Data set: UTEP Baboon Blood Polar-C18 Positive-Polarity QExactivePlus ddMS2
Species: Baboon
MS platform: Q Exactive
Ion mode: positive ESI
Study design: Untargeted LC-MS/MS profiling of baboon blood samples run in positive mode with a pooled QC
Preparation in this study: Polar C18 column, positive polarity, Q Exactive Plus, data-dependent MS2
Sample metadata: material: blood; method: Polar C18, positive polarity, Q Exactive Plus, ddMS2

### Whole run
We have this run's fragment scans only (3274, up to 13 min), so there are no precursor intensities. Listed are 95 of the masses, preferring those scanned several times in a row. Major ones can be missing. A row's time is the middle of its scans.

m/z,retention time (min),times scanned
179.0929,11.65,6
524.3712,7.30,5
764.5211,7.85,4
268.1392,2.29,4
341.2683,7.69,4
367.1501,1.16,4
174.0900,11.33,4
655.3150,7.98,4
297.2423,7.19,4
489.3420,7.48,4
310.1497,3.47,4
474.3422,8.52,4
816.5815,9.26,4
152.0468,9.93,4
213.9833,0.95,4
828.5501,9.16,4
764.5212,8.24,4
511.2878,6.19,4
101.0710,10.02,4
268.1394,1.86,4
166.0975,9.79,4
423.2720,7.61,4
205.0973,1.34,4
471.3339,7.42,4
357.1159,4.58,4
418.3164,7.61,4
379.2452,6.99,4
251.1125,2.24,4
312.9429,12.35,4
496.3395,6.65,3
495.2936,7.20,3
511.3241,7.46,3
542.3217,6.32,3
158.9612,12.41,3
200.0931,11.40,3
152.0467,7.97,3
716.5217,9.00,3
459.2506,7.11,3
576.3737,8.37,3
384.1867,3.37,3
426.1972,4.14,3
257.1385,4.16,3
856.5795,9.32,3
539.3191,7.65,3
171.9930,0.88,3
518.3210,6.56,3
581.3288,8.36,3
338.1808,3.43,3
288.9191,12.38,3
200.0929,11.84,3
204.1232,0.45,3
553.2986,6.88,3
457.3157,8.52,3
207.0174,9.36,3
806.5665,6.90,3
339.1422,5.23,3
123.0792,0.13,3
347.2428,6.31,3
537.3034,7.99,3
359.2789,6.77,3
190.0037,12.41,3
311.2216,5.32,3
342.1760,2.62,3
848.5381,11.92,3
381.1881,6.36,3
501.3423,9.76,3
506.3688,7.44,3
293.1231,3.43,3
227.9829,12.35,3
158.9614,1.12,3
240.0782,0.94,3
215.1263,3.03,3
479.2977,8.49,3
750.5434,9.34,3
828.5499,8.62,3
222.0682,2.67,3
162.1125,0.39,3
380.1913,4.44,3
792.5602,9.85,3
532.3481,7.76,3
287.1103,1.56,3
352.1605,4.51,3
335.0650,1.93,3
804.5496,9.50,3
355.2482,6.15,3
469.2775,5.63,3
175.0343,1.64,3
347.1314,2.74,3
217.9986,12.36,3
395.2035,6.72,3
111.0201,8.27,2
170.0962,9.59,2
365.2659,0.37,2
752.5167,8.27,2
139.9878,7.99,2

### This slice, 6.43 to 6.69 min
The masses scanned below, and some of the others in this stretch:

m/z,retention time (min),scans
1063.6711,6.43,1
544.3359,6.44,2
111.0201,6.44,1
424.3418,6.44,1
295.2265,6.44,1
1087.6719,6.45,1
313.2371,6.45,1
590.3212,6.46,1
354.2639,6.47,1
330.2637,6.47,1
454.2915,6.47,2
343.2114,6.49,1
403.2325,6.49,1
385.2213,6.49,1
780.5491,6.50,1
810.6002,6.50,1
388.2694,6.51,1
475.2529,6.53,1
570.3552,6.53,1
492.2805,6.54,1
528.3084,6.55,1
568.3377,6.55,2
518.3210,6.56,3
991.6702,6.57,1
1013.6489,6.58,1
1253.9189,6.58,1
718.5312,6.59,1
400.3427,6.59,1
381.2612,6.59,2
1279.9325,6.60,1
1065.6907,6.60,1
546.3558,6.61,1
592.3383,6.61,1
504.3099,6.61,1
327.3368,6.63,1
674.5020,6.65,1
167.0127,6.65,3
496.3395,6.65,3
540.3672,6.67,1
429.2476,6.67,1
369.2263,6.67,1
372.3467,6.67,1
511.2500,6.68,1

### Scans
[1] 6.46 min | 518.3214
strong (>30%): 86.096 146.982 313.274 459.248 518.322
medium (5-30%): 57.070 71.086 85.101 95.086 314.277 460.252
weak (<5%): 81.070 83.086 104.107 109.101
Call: Likely the lipid LPC 16:0 (C24H50NO7P, [M+Na]+).
Fragment ions:
- m/z 518.322 precursor
- m/z 459.248 C21H41NaO7P+ (C3H9N lost)
- m/z 313.274 C19H37O3+
- m/z 146.982 C2H5NaO4P+
- m/z 95.086 C7H11+
- m/z 86.096 C5H12N+
- m/z 85.101 C6H13+
- m/z 71.086 C5H11+
- m/z 57.070 C4H9+

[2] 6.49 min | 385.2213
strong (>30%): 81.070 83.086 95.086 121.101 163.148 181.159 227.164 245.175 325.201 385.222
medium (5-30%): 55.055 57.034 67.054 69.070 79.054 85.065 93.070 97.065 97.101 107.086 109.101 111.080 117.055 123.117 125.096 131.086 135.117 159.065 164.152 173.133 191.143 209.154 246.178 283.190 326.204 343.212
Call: Ion formula probably C20H33O7+.
Fragment ions:
- m/z 385.222 precursor
- m/z 343.212 C18H31O6+ (C2H2O lost)
- m/z 325.201 C18H29O5+ (C2H4O2 lost)
- m/z 283.190 C16H27O4+
- m/z 245.175 C13H25O4+
- m/z 227.164 C13H23O3+
- m/z 209.154 C13H21O2+
- m/z 191.143 C13H19O+
- m/z 181.159 C12H21O+
- m/z 173.133 C13H17+
- m/z 163.148 C12H19+
- m/z 159.065 C7H11O4+
- m/z 135.117 C10H15+
- m/z 131.086 C10H11+
- m/z 125.096 C8H13O+
- m/z 123.117 C9H15+
- m/z 121.101 C9H13+
- m/z 117.055 C5H9O3+
- m/z 111.080 C7H11O+
- m/z 109.101 C8H13+
- m/z 107.086 C8H11+
- m/z 97.101 C7H13+
- m/z 97.065 C6H9O+
- m/z 95.086 C7H11+
- m/z 93.070 C7H9+
- m/z 85.065 C5H9O+
- m/z 83.086 C6H11+
- m/z 81.070 C6H9+
- m/z 79.054 C6H7+
- m/z 69.070 C5H9+
- m/z 67.054 C5H7+
- m/z 57.034 C3H5O+
- m/z 55.055 C4H7+

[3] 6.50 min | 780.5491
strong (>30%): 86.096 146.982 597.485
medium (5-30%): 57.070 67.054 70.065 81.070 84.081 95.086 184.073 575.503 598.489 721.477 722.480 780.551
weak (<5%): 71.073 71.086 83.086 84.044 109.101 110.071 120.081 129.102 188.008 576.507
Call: Likely formula C42H80NO8P ([M+Na]+, ion C42H80NNaO8P+). Class: Glycerophospholipids.
Fragment ions:
- m/z 780.551 precursor
- m/z 721.477 C39H71NaO8P+ (C3H9N lost)
- m/z 146.982 C2H5NaO4P+
- m/z 109.101 C8H13+
- m/z 95.086 C7H11+
- m/z 86.096 C5H12N+
- m/z 84.081 C5H10N+
- m/z 81.070 C6H9+
- m/z 71.086 C5H11+
- m/z 70.065 C4H8N+
- m/z 67.054 C5H7+
- m/z 57.070 C4H9+

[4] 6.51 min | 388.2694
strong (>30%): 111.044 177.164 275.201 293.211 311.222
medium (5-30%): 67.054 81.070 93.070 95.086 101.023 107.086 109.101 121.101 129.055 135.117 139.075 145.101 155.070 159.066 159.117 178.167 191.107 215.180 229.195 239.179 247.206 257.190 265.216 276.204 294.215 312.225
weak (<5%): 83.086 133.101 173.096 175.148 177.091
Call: Likely formula C20H34O6 ([M+NH4]+, ion C20H38NO6+).
Fragment ions:
- m/z 311.222 C18H31O4+ (C2H7NO2 lost)
- m/z 293.211 C18H29O3+
- m/z 275.201 C18H27O2+
- m/z 265.216 C17H29O2+
- m/z 257.190 C18H25O+
- m/z 247.206 C17H27O+
- m/z 239.179 C18H23+
- m/z 229.195 C17H25+
- m/z 191.107 C12H15O2+
- m/z 177.164 C13H21+
- m/z 177.091 C11H13O2+
- m/z 175.148 C13H19+
- m/z 173.096 C12H13O+
- m/z 159.117 C12H15+
- m/z 159.066 C7H11O4+
- m/z 155.070 C8H11O3+
- m/z 145.101 C11H13+
- m/z 139.075 C8H11O2+
- m/z 135.117 C10H15+
- m/z 133.101 C10H13+
- m/z 129.055 C6H9O3+
- m/z 121.101 C9H13+
- m/z 111.044 C6H7O2+
- m/z 109.101 C8H13+
- m/z 107.086 C8H11+
- m/z 101.023 C4H5O3+
- m/z 95.086 C7H11+
- m/z 93.070 C7H9+
- m/z 83.086 C6H11+
- m/z 81.070 C6H9+
- m/z 67.054 C5H7+

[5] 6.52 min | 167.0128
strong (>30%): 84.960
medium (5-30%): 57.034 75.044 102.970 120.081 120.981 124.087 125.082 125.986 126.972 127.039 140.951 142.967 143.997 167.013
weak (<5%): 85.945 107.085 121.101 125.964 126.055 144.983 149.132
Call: Likely inorganic or metal-containing ion.

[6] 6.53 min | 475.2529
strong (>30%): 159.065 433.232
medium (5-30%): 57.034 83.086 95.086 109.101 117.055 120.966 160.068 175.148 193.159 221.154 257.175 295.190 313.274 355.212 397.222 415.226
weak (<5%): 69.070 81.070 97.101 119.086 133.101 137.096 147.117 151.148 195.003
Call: Composition C23H39O10+; not identified further. This ion alone may not settle the call.
Fragment ions:
- m/z 397.222 C21H33O7+ (C2H6O3 lost)
- m/z 355.212 C19H31O6+
- m/z 313.274 C19H37O3+
- m/z 295.190 C17H27O4+
- m/z 257.175 C14H25O4+
- m/z 221.154 C14H21O2+
- m/z 193.159 C13H21O+
- m/z 175.148 C13H19+
- m/z 159.065 C7H11O4+
- m/z 133.101 C10H13+
- m/z 119.086 C9H11+
- m/z 117.055 C5H9O3+
- m/z 109.101 C8H13+
- m/z 97.101 C7H13+
- m/z 95.086 C7H11+
- m/z 83.086 C6H11+
- m/z 81.070 C6H9+
- m/z 57.034 C3H5O+

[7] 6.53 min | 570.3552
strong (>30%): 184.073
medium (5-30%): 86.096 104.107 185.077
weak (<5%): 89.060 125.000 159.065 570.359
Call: lysophosphatidylcholine; LPC 22:5; C30H52NO7P; [M+H]+.
Fragment ions:
- m/z 570.359 precursor
- m/z 184.073 C5H15NO4P+
- m/z 104.107 C5H14NO+
- m/z 86.096 C5H12N+

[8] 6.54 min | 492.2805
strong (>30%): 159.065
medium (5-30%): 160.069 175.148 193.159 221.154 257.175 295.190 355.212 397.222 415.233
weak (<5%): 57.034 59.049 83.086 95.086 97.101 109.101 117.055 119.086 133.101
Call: Likely formula C23H38O10 ([M+NH4]+, ion C23H42NO10+).
Fragment ions:
- m/z 415.233 C21H35O8+ (C2H7NO2 lost)
- m/z 397.222 C21H33O7+
- m/z 355.212 C19H31O6+
- m/z 295.190 C17H27O4+
- m/z 257.175 C14H25O4+
- m/z 221.154 C14H21O2+
- m/z 193.159 C13H21O+
- m/z 175.148 C13H19+
- m/z 159.065 C7H11O4+
- m/z 109.101 C8H13+
- m/z 95.086 C7H11+
- m/z 59.049 C3H7O+
- m/z 57.034 C3H5O+

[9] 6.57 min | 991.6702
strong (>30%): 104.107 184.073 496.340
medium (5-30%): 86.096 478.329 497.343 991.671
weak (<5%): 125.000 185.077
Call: Appears at about the same time as scan 1, and the two masses fit one molecule, C24H50NO7P, as [M+Na]+ there and [2M+H]+ here. That would make the ion C48H101N2O14P2+.
Fragment ions:
- m/z 991.671 precursor
- m/z 496.340 C24H51NO7P+
- m/z 478.329 C24H49NO6P+
- m/z 184.073 C5H15NO4P+
- m/z 104.107 C5H14NO+
- m/z 86.096 C5H12N+

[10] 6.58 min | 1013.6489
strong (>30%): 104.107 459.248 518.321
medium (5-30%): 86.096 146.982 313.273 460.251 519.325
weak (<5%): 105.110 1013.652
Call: Comes out with scan 1, and together they fit one molecule, C24H50NO7P, as [M+Na]+ there and [2M+Na]+ here. That would make the ion C48H100N2NaO14P2+.
Fragment ions:
- m/z 1013.652 precursor
- m/z 518.321 C24H50NNaO7P+
- m/z 146.982 C2H5NaO4P+
- m/z 104.107 C5H14NO+
- m/z 86.096 C5H12N+

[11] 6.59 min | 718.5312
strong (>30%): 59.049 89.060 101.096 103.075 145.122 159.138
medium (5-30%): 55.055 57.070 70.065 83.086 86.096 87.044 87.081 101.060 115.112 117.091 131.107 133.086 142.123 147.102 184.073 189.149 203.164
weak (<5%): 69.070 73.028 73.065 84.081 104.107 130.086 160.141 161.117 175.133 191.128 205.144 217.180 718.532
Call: Likely formula C35H72O13 ([M+NH4]+, ion C35H76NO13+). Class: Organooxygen compounds.
Fragment ions:
- m/z 718.532 precursor
- m/z 217.180 C12H25O3+
- m/z 205.144 C10H21O4+
- m/z 203.164 C11H23O3+
- m/z 191.128 C9H19O4+
- m/z 189.149 C10H21O3+
- m/z 161.117 C8H17O3+
- m/z 159.138 C9H19O2+
- m/z 147.102 C7H15O3+
- m/z 145.122 C8H17O2+
- m/z 133.086 C6H13O3+
- m/z 131.107 C7H15O2+
- m/z 117.091 C6H13O2+
- m/z 115.112 C7H15O+
- m/z 103.075 C5H11O2+
- m/z 101.096 C6H13O+
- m/z 101.060 C5H9O2+
- m/z 89.060 C4H9O2+
- m/z 87.081 C5H11O+
- m/z 87.044 C4H7O2+
- m/z 83.086 C6H11+
- m/z 73.065 C4H9O+
- m/z 69.070 C5H9+
- m/z 59.049 C3H7O+
- m/z 57.070 C4H9+
- m/z 55.055 C4H7+

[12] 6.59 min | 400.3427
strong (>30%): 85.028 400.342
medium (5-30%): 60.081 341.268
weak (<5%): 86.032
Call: Composition C23H46NO4+; not identified further. Class: Fatty Acyls.
Fragment ions:
- m/z 400.342 precursor
- m/z 341.268 C20H37O4+ (C3H9N lost)
- m/z 85.028 C4H5O2+
- m/z 60.081 C3H10N+

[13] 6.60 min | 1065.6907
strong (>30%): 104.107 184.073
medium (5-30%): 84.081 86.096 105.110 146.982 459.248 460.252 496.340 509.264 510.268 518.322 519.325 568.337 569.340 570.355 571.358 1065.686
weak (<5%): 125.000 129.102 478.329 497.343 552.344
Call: Ion formula probably C52H104N2NaO14P2+. This ion alone may not settle the call.
Fragment ions:
- m/z 1065.686 precursor
- m/z 518.322 C24H50NNaO7P+
- m/z 146.982 C2H5NaO4P+
- m/z 129.102 C6H13N2O+
- m/z 104.107 C5H14NO+
- m/z 86.096 C5H12N+
- m/z 84.081 C5H10N+

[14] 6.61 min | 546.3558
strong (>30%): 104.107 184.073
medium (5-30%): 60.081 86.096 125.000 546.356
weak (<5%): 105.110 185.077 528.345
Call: LPC 20:3, C28H52NO7P, [M+H]+; lysophosphatidylcholine by its class-specific fragments. Double-bond position and branching are not determined.
Fragment ions:
- m/z 546.356 precursor
- m/z 528.345 C28H51NO6P+ (H2O lost)
- m/z 184.073 C5H15NO4P+
- m/z 125.000 C2H6O4P+
- m/z 104.107 C5H14NO+
- m/z 86.096 C5H12N+
- m/z 60.081 C3H10N+

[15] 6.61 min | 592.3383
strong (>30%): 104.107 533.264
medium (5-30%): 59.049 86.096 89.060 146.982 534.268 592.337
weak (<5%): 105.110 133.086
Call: Appears at about the same time as scan 7, and the two masses fit one molecule, C30H52NO7P, as [M+H]+ there and [M+Na]+ here. A weak lead: LPC 22:5, C30H52NO7P, [M+Na]+.
Fragment ions:
- m/z 592.337 precursor
- m/z 533.264 C27H43NaO7P+ (C3H9N lost)
- m/z 146.982 C2H5NaO4P+
- m/z 104.107 C5H14NO+
- m/z 86.096 C5H12N+
- m/z 59.049 C3H7O+

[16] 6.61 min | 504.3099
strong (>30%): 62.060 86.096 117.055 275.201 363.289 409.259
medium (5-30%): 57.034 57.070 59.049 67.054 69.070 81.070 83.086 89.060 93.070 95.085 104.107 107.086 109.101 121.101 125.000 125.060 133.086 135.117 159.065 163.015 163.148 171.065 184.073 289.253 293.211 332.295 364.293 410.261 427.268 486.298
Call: Level 4: C25H47NO7P+.
Fragment ions:
- m/z 486.298 C25H45NO6P+ (H2O lost)
- m/z 363.289 C23H39O3+
- m/z 332.295 C22H38NO+
- m/z 293.211 C18H29O3+
- m/z 289.253 C20H33O+
- m/z 275.201 C18H27O2+
- m/z 184.073 C5H15NO4P+
- m/z 171.065 C8H11O4+
- m/z 163.148 C12H19+
- m/z 163.015 C5H8O4P+
- m/z 159.065 C7H11O4+
- m/z 135.117 C10H15+
- m/z 125.060 C7H9O2+
- m/z 125.000 C2H6O4P+
- m/z 121.101 C9H13+
- m/z 117.055 C5H9O3+
- m/z 109.101 C8H13+
- m/z 107.086 C8H11+
- m/z 104.107 C5H14NO+
- m/z 95.085 C7H11+
- m/z 93.070 C7H9+
- m/z 86.096 C5H12N+
- m/z 83.086 C6H11+
- m/z 81.070 C6H9+
- m/z 69.070 C5H9+
- m/z 67.054 C5H7+
- m/z 62.060 C2H8NO+
- m/z 59.049 C3H7O+
- m/z 57.070 C4H9+
- m/z 57.034 C3H5O+

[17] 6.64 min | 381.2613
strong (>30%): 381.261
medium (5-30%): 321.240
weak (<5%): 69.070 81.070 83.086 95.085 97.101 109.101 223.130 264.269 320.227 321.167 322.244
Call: Likely formula C20H38O5 ([M+Na]+, ion C20H38NaO5+). Class: Fatty Acyls.
Fragment ions:
- m/z 381.261 precursor
- m/z 321.240 C18H34NaO3+ (C2H4O2 lost)
- m/z 223.130 C11H20NaO3+
- m/z 95.085 C7H11+
- m/z 83.086 C6H11+
- m/z 81.070 C6H9+
- m/z 69.070 C5H9+

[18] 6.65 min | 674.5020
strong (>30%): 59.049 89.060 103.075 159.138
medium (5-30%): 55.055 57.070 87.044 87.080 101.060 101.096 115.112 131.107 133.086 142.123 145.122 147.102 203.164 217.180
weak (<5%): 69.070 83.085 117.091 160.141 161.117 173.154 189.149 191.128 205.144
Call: Likely formula C33H68O12 ([M+NH4]+, ion C33H72NO12+). Class: Organooxygen compounds.
Fragment ions:
- m/z 217.180 C12H25O3+
- m/z 203.164 C11H23O3+
- m/z 189.149 C10H21O3+
- m/z 173.154 C10H21O2+
- m/z 159.138 C9H19O2+
- m/z 147.102 C7H15O3+
- m/z 145.122 C8H17O2+
- m/z 133.086 C6H13O3+
- m/z 131.107 C7H15O2+
- m/z 117.091 C6H13O2+
- m/z 115.112 C7H15O+
- m/z 103.075 C5H11O2+
- m/z 101.096 C6H13O+
- m/z 101.060 C5H9O2+
- m/z 89.060 C4H9O2+
- m/z 87.080 C5H11O+
- m/z 87.044 C4H7O2+
- m/z 83.085 C6H11+
- m/z 69.070 C5H9+
- m/z 59.049 C3H7O+
- m/z 57.070 C4H9+
- m/z 55.055 C4H7+

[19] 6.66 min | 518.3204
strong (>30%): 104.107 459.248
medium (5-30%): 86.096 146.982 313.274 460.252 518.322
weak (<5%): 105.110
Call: [M+Na]+ of LPC 16:0, C24H50NO7P; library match, given at the level the spectrum supports. The spectrum gives chain length, not branching or attachment site. Compound class: lysophosphatidylcholine.
Fragment ions:
- m/z 518.322 precursor
- m/z 459.248 C21H41NaO7P+ (C3H9N lost)
- m/z 313.274 C19H37O3+
- m/z 146.982 C2H5NaO4P+
- m/z 104.107 C5H14NO+
- m/z 86.096 C5H12N+

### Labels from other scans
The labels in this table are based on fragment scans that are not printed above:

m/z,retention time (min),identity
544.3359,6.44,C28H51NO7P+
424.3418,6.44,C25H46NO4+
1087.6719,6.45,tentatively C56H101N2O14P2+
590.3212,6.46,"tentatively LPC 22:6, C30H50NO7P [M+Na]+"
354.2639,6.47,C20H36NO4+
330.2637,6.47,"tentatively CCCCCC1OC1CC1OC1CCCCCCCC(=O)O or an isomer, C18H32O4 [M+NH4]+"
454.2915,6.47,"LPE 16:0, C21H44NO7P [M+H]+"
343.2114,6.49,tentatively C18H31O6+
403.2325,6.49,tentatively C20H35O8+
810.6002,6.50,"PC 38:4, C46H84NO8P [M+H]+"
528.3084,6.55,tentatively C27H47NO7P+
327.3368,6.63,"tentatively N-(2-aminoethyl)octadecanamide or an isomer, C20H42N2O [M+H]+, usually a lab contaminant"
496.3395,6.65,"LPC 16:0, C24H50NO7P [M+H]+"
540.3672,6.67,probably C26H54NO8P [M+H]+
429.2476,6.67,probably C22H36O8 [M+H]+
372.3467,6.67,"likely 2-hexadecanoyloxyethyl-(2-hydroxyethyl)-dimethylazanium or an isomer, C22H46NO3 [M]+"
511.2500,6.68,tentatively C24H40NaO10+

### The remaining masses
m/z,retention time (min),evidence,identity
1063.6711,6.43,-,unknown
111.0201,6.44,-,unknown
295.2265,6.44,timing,probably [M+H-H2O]+ of the molecule that gives 330.2637 (tentatively CCCCCC1OC1CC1OC1CCCCCCCC(=O)O or an isomer)
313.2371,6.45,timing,probably [M+H]+ of the molecule that gives 330.2637 (tentatively CCCCCC1OC1CC1OC1CCCCCCCC(=O)O or an isomer)
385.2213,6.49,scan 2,tentatively C20H33O7+
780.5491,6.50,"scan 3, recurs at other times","probably C42H80NO8P [M+Na]+ (perhaps background, or a peak's tail)"
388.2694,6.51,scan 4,probably C20H34O6 [M+NH4]+
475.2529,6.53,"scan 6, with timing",probably [M+H]+ of the molecule that gives 492.2805 (C23H38O10)
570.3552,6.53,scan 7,"LPC 22:5, C30H52NO7P [M+H]+"
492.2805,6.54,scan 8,probably C23H38O10 [M+NH4]+
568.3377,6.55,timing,probably [M+Na]+ of the molecule that gives 546.3558 (LPC 20:3)
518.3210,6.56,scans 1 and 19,"likely LPC 16:0, C24H50NO7P [M+Na]+"
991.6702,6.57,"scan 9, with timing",probably [2M+H]+ of the molecule that gives 518.3210 (likely LPC 16:0)
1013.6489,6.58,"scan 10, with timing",probably [2M+Na]+ of the molecule that gives 518.3210 (likely LPC 16:0)
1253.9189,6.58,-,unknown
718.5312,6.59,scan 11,probably C35H72O13 [M+NH4]+
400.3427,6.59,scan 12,C23H46NO4+
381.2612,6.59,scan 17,probably C20H38O5 [M+Na]+
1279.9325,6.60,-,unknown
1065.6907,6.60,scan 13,tentatively C52H104N2NaO14P2+
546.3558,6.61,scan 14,"LPC 20:3, C28H52NO7P [M+H]+"
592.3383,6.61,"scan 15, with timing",probably [M+Na]+ of the molecule that gives 570.3552 (LPC 22:5)
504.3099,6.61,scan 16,C25H47NO7P+
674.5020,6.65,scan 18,probably C33H68O12 [M+NH4]+
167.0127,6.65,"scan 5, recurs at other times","probably an inorganic or metal-containing ion (perhaps background, or a peak's tail)"
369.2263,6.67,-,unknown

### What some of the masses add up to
- At 6.47 min, 3 masses probably come from one molecule, tentatively CCCCCC1OC1CC1OC1CCCCCCCC(=O)O or an isomer (C18H32O4): 330.2637 [M+NH4]+, 313.2371 [M+H]+ and 295.2265 [M+H-H2O]+.
- At 6.53 min, 2 masses probably come from one molecule, LPC 22:5 (C30H52NO7P): 570.3552 [M+H]+ and 592.3383 [M+Na]+.
- At 6.54 min, 2 masses probably come from one molecule, C23H38O10: 492.2805 [M+NH4]+ and 475.2529 [M+H]+.
- At 6.56 min, 3 masses probably come from one molecule, likely LPC 16:0 (C24H50NO7P): 518.3210 [M+Na]+, 991.6702 [2M+H]+ and 1013.6489 [2M+Na]+.
- At 6.61 min, 2 masses probably come from one molecule, LPC 20:3 (C28H52NO7P): 546.3558 [M+H]+ and 568.3377 [M+Na]+.